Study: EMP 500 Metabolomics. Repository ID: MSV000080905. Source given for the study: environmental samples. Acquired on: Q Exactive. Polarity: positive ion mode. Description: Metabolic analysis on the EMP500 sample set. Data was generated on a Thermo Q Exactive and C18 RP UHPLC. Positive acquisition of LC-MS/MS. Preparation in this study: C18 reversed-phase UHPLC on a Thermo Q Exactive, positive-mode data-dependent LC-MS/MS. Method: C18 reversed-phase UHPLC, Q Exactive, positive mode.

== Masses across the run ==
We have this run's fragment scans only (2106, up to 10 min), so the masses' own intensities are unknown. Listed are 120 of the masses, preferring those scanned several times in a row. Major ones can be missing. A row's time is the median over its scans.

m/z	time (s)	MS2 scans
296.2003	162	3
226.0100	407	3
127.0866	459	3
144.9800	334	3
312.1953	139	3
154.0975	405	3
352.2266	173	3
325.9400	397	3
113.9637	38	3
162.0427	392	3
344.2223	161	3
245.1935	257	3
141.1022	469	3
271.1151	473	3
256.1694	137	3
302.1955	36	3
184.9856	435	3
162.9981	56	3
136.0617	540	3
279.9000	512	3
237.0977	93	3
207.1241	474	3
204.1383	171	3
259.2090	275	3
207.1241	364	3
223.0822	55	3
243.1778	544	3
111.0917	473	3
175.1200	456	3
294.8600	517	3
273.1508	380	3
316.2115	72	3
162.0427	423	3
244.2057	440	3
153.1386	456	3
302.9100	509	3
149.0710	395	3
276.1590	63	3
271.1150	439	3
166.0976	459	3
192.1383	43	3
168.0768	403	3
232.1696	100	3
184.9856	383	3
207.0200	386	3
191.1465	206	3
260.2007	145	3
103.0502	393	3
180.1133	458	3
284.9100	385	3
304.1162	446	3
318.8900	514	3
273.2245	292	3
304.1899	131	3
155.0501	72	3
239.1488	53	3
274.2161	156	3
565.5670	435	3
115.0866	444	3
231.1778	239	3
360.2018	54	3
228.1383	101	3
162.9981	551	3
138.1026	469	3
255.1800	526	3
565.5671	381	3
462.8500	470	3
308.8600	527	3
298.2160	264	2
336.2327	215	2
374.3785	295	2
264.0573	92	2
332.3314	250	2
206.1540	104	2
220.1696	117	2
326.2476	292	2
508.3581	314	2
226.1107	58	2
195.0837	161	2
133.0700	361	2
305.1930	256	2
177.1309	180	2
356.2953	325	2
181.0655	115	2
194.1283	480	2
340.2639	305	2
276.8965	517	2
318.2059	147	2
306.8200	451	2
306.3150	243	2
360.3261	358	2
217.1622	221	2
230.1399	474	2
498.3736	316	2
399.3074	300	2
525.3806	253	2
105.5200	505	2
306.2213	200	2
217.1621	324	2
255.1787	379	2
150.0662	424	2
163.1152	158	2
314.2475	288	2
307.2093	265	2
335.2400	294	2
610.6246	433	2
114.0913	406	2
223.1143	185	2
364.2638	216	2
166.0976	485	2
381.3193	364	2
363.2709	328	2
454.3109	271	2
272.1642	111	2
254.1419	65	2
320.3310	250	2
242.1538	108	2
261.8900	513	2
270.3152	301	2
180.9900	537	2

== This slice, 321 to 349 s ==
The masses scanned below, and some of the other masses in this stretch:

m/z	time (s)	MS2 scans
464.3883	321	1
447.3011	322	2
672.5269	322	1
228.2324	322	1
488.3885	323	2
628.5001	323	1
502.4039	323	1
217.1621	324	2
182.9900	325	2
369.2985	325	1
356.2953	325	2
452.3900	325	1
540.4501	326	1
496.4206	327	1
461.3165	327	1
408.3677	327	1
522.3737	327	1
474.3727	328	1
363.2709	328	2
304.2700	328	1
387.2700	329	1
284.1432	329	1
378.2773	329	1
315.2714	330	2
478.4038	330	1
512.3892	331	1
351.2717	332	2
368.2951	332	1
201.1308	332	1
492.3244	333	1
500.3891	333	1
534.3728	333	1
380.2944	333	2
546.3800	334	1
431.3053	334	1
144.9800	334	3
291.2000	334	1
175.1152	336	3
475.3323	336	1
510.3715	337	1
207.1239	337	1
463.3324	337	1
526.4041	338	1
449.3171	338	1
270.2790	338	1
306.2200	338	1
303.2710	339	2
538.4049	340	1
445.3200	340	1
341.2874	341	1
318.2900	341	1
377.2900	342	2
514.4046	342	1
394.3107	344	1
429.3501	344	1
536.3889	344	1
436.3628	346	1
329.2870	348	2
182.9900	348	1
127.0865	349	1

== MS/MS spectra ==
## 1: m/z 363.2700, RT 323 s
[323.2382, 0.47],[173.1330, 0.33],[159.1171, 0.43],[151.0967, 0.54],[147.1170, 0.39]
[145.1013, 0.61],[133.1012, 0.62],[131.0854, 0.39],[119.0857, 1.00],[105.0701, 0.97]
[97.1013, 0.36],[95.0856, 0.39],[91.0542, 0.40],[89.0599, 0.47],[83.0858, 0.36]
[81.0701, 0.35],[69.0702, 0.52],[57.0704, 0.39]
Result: Candidate ion formulas, none certain: C26H35O+ 0.13. Low-mass fragments fit 173.1330 C13H17+, 159.1171 C12H15+, 147.1170 C11H15+, 145.1013 C11H13+, 133.1012 C10H13+, 131.0854 C10H11+, 119.0857 C9H11+, 105.0701 C8H9+, 97.1013 C7H13+, 95.0856 C7H11+, 91.0542 C7H7+, 89.0599 C4H9O2+, 83.0858 C6H11+, 81.0701 C6H9+, 69.0702 C5H9+, 57.0704 C4H9+.

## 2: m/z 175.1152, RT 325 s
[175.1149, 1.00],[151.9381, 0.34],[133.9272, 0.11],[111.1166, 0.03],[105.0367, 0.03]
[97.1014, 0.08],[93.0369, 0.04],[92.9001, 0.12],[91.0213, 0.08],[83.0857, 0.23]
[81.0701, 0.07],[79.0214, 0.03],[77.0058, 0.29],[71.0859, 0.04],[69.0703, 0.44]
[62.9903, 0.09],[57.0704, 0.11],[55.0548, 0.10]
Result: Best ion formula, uncertain: C9H19OS+.
Structure candidates for C9H18OS [M+H]+, most likely first: 13% CCCCCCCCC=S=O (in silico) | 87% none of these
Assigned peaks: 55.0548: C4H7+ | 57.0704: C4H9+ | 62.9903: CH3OS+ | 69.0703: C5H9+ | 71.0859: C5H11+ | 77.0058: C2H5OS+ | 79.0214: C2H7OS+ | 81.0701: C6H9+ | 83.0857: C6H11+ | 91.0213: C3H7OS+ | 93.0369: C3H9OS+ | 97.1014: C7H13+ | 105.0367: C4H9OS+ | 111.1166: C8H15+ | 175.1149: precursor

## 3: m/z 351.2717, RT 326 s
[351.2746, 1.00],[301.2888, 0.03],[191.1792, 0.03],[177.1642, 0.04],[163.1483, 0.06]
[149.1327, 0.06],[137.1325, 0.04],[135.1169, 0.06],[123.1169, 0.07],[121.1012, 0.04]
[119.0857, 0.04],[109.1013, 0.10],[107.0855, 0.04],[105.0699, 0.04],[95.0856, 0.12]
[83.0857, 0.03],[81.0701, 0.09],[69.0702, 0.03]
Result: Candidate ion formulas, none certain: C22H39OS+ 0.43. Low-mass fragments fit 163.1483 C12H19+, 149.1327 C11H17+, 137.1325 C10H17+, 135.1169 C10H15+, 123.1169 C9H15+, 121.1012 C9H13+, 119.0857 C9H11+, 109.1013 C8H13+, 107.0855 C8H11+, 105.0699 C8H9+, 95.0856 C7H11+, 83.0857 C6H11+, 81.0701 C6H9+, 69.0702 C5H9+.

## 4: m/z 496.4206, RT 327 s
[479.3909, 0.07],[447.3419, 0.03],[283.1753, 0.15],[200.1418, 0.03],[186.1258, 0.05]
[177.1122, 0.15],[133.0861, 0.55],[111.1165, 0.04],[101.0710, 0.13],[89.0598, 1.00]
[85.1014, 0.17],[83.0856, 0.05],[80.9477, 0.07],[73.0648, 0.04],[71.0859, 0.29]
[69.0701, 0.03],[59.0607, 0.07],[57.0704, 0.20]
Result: [M+NH4]+ of C26H54O7; a weak lead is 3,6,9,12,15,18-Hexaoxadotriacontan-1-ol, CCCCCCCCCCCCCCOCCOCCOCCOCCOCCOCCO or something close to it.
Assigned peaks: 57.0704: C4H9+ | 71.0859: C5H11+ | 83.0856: C6H11+ | 85.1014: C6H13+ | 283.1753: C12H27O7+

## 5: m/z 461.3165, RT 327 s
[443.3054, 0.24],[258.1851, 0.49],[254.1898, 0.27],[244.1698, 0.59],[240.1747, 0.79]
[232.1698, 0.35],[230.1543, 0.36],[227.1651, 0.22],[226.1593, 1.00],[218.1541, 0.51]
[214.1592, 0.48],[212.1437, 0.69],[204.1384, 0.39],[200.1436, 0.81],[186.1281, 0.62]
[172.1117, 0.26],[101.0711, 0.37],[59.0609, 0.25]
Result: Candidate ion formulas, none certain: C30H41N2O2+ 0.70. If right, neutral C30H40N2O2, [M+H]+. If C30H41N2O2+: fragments: 443.3054 C30H39N2O+, 258.1851 C17H24NO+, 254.1898 C18H24N+, 244.1698 C16H22NO+, 240.1747 C17H22N+, 232.1698 C15H22NO+, 230.1543 C15H20NO+, 226.1593 C16H20N+, 218.1541 C14H20NO+, 214.1592 C15H20N+, 212.1437 C15H18N+, 204.1384 C13H18NO+, 200.1436 C14H18N+, 186.1281 C13H16N+, 172.1117 C12H14N+, 101.0711 C4H9N2O+, 59.0609 C2H7N2+. Losses from the precursor: H2O to 443.3054.

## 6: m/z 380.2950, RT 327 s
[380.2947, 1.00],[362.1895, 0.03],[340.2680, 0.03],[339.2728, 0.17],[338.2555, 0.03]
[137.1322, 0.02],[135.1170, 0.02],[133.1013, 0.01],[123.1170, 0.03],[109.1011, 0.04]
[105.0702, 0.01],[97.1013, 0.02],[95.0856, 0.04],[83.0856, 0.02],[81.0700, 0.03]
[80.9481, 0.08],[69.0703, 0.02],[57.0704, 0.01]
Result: Low-mass fragments fit 137.1322 C10H17+, 135.1170 C10H15+, 133.1013 C10H13+, 123.1170 C9H15+, 109.1011 C8H13+, 105.0702 C8H9+, 97.1013 C7H13+, 95.0856 C7H11+, 83.0856 C6H11+, 81.0700 C6H9+, 69.0703 C5H9+, 57.0704 C4H9+.

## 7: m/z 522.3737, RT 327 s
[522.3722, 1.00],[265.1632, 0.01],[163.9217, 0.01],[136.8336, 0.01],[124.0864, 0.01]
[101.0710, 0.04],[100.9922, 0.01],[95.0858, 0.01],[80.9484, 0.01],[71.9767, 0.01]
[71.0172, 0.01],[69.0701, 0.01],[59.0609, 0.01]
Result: Low-mass fragments fit 124.0864 C6H10N3+, 101.0710 C4H9N2O+, 95.0858 C7H11+, 69.0701 C5H9+, 59.0609 C2H7N2+.

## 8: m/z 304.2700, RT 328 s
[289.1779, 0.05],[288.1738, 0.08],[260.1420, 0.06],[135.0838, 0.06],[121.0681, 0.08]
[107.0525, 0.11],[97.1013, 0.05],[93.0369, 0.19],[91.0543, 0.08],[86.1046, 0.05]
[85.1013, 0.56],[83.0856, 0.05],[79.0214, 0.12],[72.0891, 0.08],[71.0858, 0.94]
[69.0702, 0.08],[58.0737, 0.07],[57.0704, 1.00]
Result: Low-mass fragments fit 91.0543 C7H7+, 85.1013 C6H13+, 71.0858 C5H11+, 69.0702 C5H9+, 57.0704 C4H9+.

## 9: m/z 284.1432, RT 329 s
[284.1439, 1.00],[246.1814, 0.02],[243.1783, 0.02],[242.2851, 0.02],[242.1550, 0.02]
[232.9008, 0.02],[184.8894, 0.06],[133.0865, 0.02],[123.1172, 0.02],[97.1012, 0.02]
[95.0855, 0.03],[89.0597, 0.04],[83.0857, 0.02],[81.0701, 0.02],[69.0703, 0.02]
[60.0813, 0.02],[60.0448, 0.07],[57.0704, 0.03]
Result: Low-mass fragments fit 123.1172 C9H15+, 97.1012 C7H13+, 95.0855 C7H11+, 89.0597 C4H9O2+, 83.0857 C6H11+, 81.0701 C6H9+, 69.0703 C5H9+, 60.0813 C3H10N+, 60.0448 C2H6NO+, 57.0704 C4H9+.

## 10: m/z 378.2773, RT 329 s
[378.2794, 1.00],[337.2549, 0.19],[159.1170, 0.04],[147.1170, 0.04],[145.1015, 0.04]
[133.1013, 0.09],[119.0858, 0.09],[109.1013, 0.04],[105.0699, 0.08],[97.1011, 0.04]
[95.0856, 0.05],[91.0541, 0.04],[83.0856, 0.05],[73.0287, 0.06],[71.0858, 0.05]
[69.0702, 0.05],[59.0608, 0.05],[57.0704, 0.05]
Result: Candidate ion formulas, none certain: C26H36NO+ 0.51. If right, neutral C26H35NO, [M+H]+. If C26H36NO+: assigned ions: 337.2549 C24H33O+, 159.1170 C12H15+, 147.1170 C11H15+, 145.1015 C11H13+, 133.1013 C10H13+, 119.0858 C9H11+, 109.1013 C8H13+, 105.0699 C8H9+, 97.1011 C7H13+, 95.0856 C7H11+, 91.0541 C7H7+, 83.0856 C6H11+, 71.0858 C5H11+, 69.0702 C5H9+, 57.0704 C4H9+.

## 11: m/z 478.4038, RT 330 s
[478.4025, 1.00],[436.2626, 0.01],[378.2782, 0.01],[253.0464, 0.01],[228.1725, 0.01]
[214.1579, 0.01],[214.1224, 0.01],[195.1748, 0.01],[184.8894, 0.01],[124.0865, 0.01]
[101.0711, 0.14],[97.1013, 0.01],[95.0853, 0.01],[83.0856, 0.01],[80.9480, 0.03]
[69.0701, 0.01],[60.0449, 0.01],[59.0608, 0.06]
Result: Low-mass fragments fit 124.0865 C6H10N3+, 101.0711 C4H9N2O+, 97.1013 C7H13+, 95.0853 C7H11+, 83.0856 C6H11+, 69.0701 C5H9+, 60.0449 C2H6NO+, 59.0608 C2H7N2+.

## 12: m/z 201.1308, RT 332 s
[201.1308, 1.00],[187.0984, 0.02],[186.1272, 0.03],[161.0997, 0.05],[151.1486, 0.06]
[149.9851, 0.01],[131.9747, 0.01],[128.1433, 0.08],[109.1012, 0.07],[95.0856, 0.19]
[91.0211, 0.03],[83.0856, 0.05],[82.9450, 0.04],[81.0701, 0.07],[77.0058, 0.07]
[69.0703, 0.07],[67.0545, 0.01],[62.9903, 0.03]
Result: Composition C11H21OS+; not identified further.
Assigned peaks: 62.9903: CH3OS+ | 67.0545: C5H7+ | 69.0703: C5H9+ | 77.0058: C2H5OS+ | 81.0701: C6H9+ | 83.0856: C6H11+ | 91.0211: C3H7OS+ | 95.0856: C7H11+ | 109.1012: C8H13+ | 151.1486: C11H19+ | 161.0997: C8H17OS+ | 201.1308: precursor

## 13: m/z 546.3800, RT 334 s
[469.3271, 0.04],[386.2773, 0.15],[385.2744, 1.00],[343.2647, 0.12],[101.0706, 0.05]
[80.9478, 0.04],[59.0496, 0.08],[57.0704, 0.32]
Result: Ion C32H52NO6+, likely [M+NH4]+ of C32H48O6; structure open. Likely class: Prenol lipids.
Assigned peaks: 57.0704: C4H9+ | 59.0496: C3H7O+ | 343.2647: C23H35O2+ | 385.2744: C25H37O3+

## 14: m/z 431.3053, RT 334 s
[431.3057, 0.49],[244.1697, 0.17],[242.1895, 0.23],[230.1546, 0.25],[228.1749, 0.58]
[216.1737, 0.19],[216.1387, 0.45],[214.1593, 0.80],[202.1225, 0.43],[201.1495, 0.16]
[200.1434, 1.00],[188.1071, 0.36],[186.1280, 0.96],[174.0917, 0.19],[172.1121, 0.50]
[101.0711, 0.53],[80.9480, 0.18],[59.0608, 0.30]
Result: Best ion formula, uncertain: C29H39N2O+.
Assigned peaks: 59.0608: C2H7N2+ | 101.0711: C4H9N2O+ | 172.1121: C12H14N+ | 174.0917: C11H12NO+ | 186.1280: C13H16N+ | 188.1071: C12H14NO+ | 200.1434: C14H18N+ | 202.1225: C13H16NO+ | 214.1593: C15H20N+ | 216.1387: C14H18NO+ | 216.1737: C15H22N+ | 228.1749: C16H22N+ | 230.1546: C15H20NO+ | 242.1895: C17H24N+ | 244.1697: C16H22NO+ | 431.3057: precursor

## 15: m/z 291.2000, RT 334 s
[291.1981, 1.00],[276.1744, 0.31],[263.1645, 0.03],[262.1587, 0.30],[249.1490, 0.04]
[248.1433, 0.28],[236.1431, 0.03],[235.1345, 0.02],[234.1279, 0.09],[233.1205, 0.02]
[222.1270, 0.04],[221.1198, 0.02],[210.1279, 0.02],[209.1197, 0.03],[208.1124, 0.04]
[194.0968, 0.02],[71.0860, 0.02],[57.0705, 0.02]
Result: Low-mass fragments fit 71.0860 C5H11+, 57.0705 C4H9+.

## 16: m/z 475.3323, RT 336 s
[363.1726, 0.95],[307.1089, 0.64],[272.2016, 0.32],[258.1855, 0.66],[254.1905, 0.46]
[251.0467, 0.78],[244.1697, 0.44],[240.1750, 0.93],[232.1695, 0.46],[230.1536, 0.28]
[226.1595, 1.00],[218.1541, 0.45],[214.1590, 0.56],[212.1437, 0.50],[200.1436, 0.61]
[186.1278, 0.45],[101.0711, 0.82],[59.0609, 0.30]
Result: Low-mass fragments fit 101.0711 C4H9N2O+, 59.0609 C2H7N2+.

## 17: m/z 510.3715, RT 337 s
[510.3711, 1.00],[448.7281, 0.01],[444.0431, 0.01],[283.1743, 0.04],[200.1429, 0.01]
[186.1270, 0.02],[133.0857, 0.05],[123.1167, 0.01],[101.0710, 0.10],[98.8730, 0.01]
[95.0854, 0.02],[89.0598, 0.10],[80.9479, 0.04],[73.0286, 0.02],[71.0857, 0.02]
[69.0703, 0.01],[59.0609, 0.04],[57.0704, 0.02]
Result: Low-mass fragments fit 123.1167 C9H15+, 101.0710 C4H9N2O+, 95.0854 C7H11+, 89.0598 C4H9O2+, 73.0286 C3H5O2+, 71.0857 C5H11+, 69.0703 C5H9+, 59.0609 C2H7N2+, 57.0704 C4H9+.

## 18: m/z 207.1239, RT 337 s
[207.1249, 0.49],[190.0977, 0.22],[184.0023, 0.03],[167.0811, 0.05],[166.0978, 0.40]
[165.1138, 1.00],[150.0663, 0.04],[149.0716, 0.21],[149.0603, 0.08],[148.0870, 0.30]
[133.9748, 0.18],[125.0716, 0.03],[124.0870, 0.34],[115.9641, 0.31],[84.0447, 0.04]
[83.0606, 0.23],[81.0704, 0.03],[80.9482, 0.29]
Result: Composition C10H15N4O+; not identified further.
Assigned peaks: 83.0606: C4H7N2+ | 84.0447: C4H6NO+ | 124.0870: C6H10N3+ | 148.0870: C8H10N3+ | 149.0716: C8H9N2O+ | 165.1138: C8H13N4+ | 166.0978: C8H12N3O+ | 190.0977: C10H12N3O+ | 207.1249: precursor

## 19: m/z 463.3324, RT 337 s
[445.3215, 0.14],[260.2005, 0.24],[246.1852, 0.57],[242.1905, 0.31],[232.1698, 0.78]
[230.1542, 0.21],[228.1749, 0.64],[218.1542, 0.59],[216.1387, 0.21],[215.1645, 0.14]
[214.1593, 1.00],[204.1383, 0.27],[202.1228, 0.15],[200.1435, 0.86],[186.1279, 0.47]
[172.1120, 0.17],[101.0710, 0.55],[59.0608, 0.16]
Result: Best ion formula, uncertain: C30H43N2O2+.
Assigned peaks: 59.0608: C2H7N2+ | 101.0710: C4H9N2O+ | 172.1120: C12H14N+ | 186.1279: C13H16N+ | 200.1435: C14H18N+ | 202.1228: C13H16NO+ | 204.1383: C13H18NO+ | 214.1593: C15H20N+ | 216.1387: C14H18NO+ | 218.1542: C14H20NO+ | 228.1749: C16H22N+ | 230.1542: C15H20NO+ | 232.1698: C15H22NO+ | 242.1905: C17H24N+ | 246.1852: C16H24NO+ | 260.2005: C17H26NO+ | 445.3215: C30H41N2O+

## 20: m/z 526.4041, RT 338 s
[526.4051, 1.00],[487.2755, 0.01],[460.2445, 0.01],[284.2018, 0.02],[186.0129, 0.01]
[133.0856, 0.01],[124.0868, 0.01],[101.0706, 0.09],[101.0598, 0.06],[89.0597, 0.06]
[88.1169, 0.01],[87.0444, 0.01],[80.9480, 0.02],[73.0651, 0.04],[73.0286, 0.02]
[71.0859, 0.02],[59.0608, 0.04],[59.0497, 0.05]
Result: Low-mass fragments fit 124.0868 C6H10N3+, 101.0706 C4H9N2O+, 89.0597 C4H9O2+, 87.0444 C4H7O2+, 73.0651 C4H9O+, 73.0286 C3H5O2+, 71.0859 C5H11+, 59.0608 C2H7N2+, 59.0497 C3H7O+.

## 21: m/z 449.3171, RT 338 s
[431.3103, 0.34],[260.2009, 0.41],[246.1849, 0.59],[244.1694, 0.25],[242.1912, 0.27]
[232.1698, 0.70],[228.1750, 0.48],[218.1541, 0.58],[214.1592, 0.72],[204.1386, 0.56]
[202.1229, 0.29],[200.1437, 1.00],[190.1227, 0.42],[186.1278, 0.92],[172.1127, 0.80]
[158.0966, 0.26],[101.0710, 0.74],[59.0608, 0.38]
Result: Ion C29H41N2O2+, likely [M+H]+ of C29H40N2O2; structure open.
Assigned peaks: 59.0608: C2H7N2+ | 101.0710: C4H9N2O+ | 158.0966: C11H12N+ | 172.1127: C12H14N+ | 186.1278: C13H16N+ | 190.1227: C12H16NO+ | 200.1437: C14H18N+ | 202.1229: C13H16NO+ | 204.1386: C13H18NO+ | 214.1592: C15H20N+ | 218.1541: C14H20NO+ | 228.1750: C16H22N+ | 232.1698: C15H22NO+ | 242.1912: C17H24N+ | 244.1694: C16H22NO+ | 246.1849: C16H24NO+ | 260.2009: C17H26NO+

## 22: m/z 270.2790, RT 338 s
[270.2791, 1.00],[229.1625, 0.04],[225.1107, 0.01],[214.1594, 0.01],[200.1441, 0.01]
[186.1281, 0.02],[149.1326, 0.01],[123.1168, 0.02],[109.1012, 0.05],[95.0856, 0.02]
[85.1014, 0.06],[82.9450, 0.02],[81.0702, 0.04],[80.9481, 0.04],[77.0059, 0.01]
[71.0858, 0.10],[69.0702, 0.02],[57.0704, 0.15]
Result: Composition C17H36NO+; not identified further.
Assigned peaks: 57.0704: C4H9+ | 69.0702: C5H9+ | 71.0858: C5H11+ | 81.0702: C6H9+ | 85.1014: C6H13+ | 95.0856: C7H11+ | 109.1012: C8H13+ | 123.1168: C9H15+ | 270.2791: precursor

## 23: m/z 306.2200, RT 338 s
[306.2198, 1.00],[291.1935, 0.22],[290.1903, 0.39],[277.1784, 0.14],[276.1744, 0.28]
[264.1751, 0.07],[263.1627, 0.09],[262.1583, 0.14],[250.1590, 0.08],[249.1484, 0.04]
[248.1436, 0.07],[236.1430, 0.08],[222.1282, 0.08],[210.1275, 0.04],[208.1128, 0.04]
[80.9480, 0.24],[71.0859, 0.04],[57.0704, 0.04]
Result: Low-mass fragments fit 71.0859 C5H11+, 57.0704 C4H9+.

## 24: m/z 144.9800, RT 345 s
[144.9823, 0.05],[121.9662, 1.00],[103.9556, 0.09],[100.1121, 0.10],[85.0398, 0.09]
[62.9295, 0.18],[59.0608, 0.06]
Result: Reads as inorganic or metal-containing ion. This scan alone may not settle the call.

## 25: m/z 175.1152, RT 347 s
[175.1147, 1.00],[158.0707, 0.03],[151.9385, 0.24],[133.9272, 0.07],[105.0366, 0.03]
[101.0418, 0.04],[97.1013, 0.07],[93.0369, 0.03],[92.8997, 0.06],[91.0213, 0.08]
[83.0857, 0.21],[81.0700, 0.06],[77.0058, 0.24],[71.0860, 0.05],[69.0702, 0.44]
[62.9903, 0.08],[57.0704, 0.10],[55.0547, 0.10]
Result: Best ion formula, uncertain: C9H19OS+.
Structure candidates for C9H18OS [M+H]+, most likely first: 13% CCCCCCCCC=S=O (in silico) | 87% none of these
Assigned peaks: 55.0547: C4H7+ | 57.0704: C4H9+ | 62.9903: CH3OS+ | 69.0702: C5H9+ | 71.0860: C5H11+ | 77.0058: C2H5OS+ | 81.0700: C6H9+ | 83.0857: C6H11+ | 91.0213: C3H7OS+ | 93.0369: C3H9OS+ | 97.1013: C7H13+ | 101.0418: C5H9S+ | 105.0366: C4H9OS+ | 175.1147: precursor

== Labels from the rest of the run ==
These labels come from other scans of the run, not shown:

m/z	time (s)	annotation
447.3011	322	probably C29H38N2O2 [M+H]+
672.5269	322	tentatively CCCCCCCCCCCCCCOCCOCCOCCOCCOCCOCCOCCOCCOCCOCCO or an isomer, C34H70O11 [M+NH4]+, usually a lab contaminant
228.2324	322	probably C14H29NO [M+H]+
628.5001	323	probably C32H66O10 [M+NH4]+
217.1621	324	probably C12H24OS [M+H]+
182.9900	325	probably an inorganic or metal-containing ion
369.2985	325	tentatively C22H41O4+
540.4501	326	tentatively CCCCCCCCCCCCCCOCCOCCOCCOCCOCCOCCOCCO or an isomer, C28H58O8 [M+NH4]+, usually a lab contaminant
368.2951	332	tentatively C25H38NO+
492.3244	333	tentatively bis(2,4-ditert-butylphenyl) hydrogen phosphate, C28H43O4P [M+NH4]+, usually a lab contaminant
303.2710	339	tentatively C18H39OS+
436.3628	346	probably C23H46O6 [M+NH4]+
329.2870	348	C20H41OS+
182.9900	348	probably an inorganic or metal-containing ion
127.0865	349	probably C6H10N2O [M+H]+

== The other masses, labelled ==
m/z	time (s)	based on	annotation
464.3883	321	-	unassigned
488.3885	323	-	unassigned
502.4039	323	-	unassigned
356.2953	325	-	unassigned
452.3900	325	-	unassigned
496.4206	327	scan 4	tentatively 3,6,9,12,15,18-Hexaoxadotriacontan-1-ol or an isomer, C26H54O7 [M+NH4]+, usually a lab contaminant
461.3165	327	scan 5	unassigned
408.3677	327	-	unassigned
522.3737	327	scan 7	unassigned
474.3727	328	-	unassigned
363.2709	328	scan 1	unassigned
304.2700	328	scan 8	unassigned
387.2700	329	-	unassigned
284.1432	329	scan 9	unassigned
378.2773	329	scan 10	unassigned
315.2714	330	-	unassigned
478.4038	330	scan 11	unassigned
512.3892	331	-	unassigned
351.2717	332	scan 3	unassigned
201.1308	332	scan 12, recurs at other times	C11H21OS+ (perhaps background, or a peak's tail)
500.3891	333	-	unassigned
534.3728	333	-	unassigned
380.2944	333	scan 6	unassigned
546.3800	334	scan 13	probably C32H48O6 [M+NH4]+
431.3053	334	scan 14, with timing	probably [M+H-H2O]+ of the molecule that gives 449.3171 (C29H40N2O2)
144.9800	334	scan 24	probably an inorganic or metal-containing ion
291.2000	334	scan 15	unassigned
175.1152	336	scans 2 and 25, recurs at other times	tentatively C9H19OS+ (perhaps background, or a peak's tail)
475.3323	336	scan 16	unassigned
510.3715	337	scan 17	unassigned
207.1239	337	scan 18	C10H15N4O+
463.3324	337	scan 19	tentatively C30H43N2O2+
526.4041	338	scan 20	unassigned
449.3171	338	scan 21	probably C29H40N2O2 [M+H]+
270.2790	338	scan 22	C17H36NO+
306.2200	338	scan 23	unassigned
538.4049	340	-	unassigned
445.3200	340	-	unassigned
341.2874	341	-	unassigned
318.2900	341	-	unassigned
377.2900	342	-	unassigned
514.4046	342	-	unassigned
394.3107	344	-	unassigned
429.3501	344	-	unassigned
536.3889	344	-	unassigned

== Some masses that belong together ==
- At 338 s, 2 masses probably come from one molecule, C29H40N2O2: 449.3171 [M+H]+ and 431.3053 [M+H-H2O]+.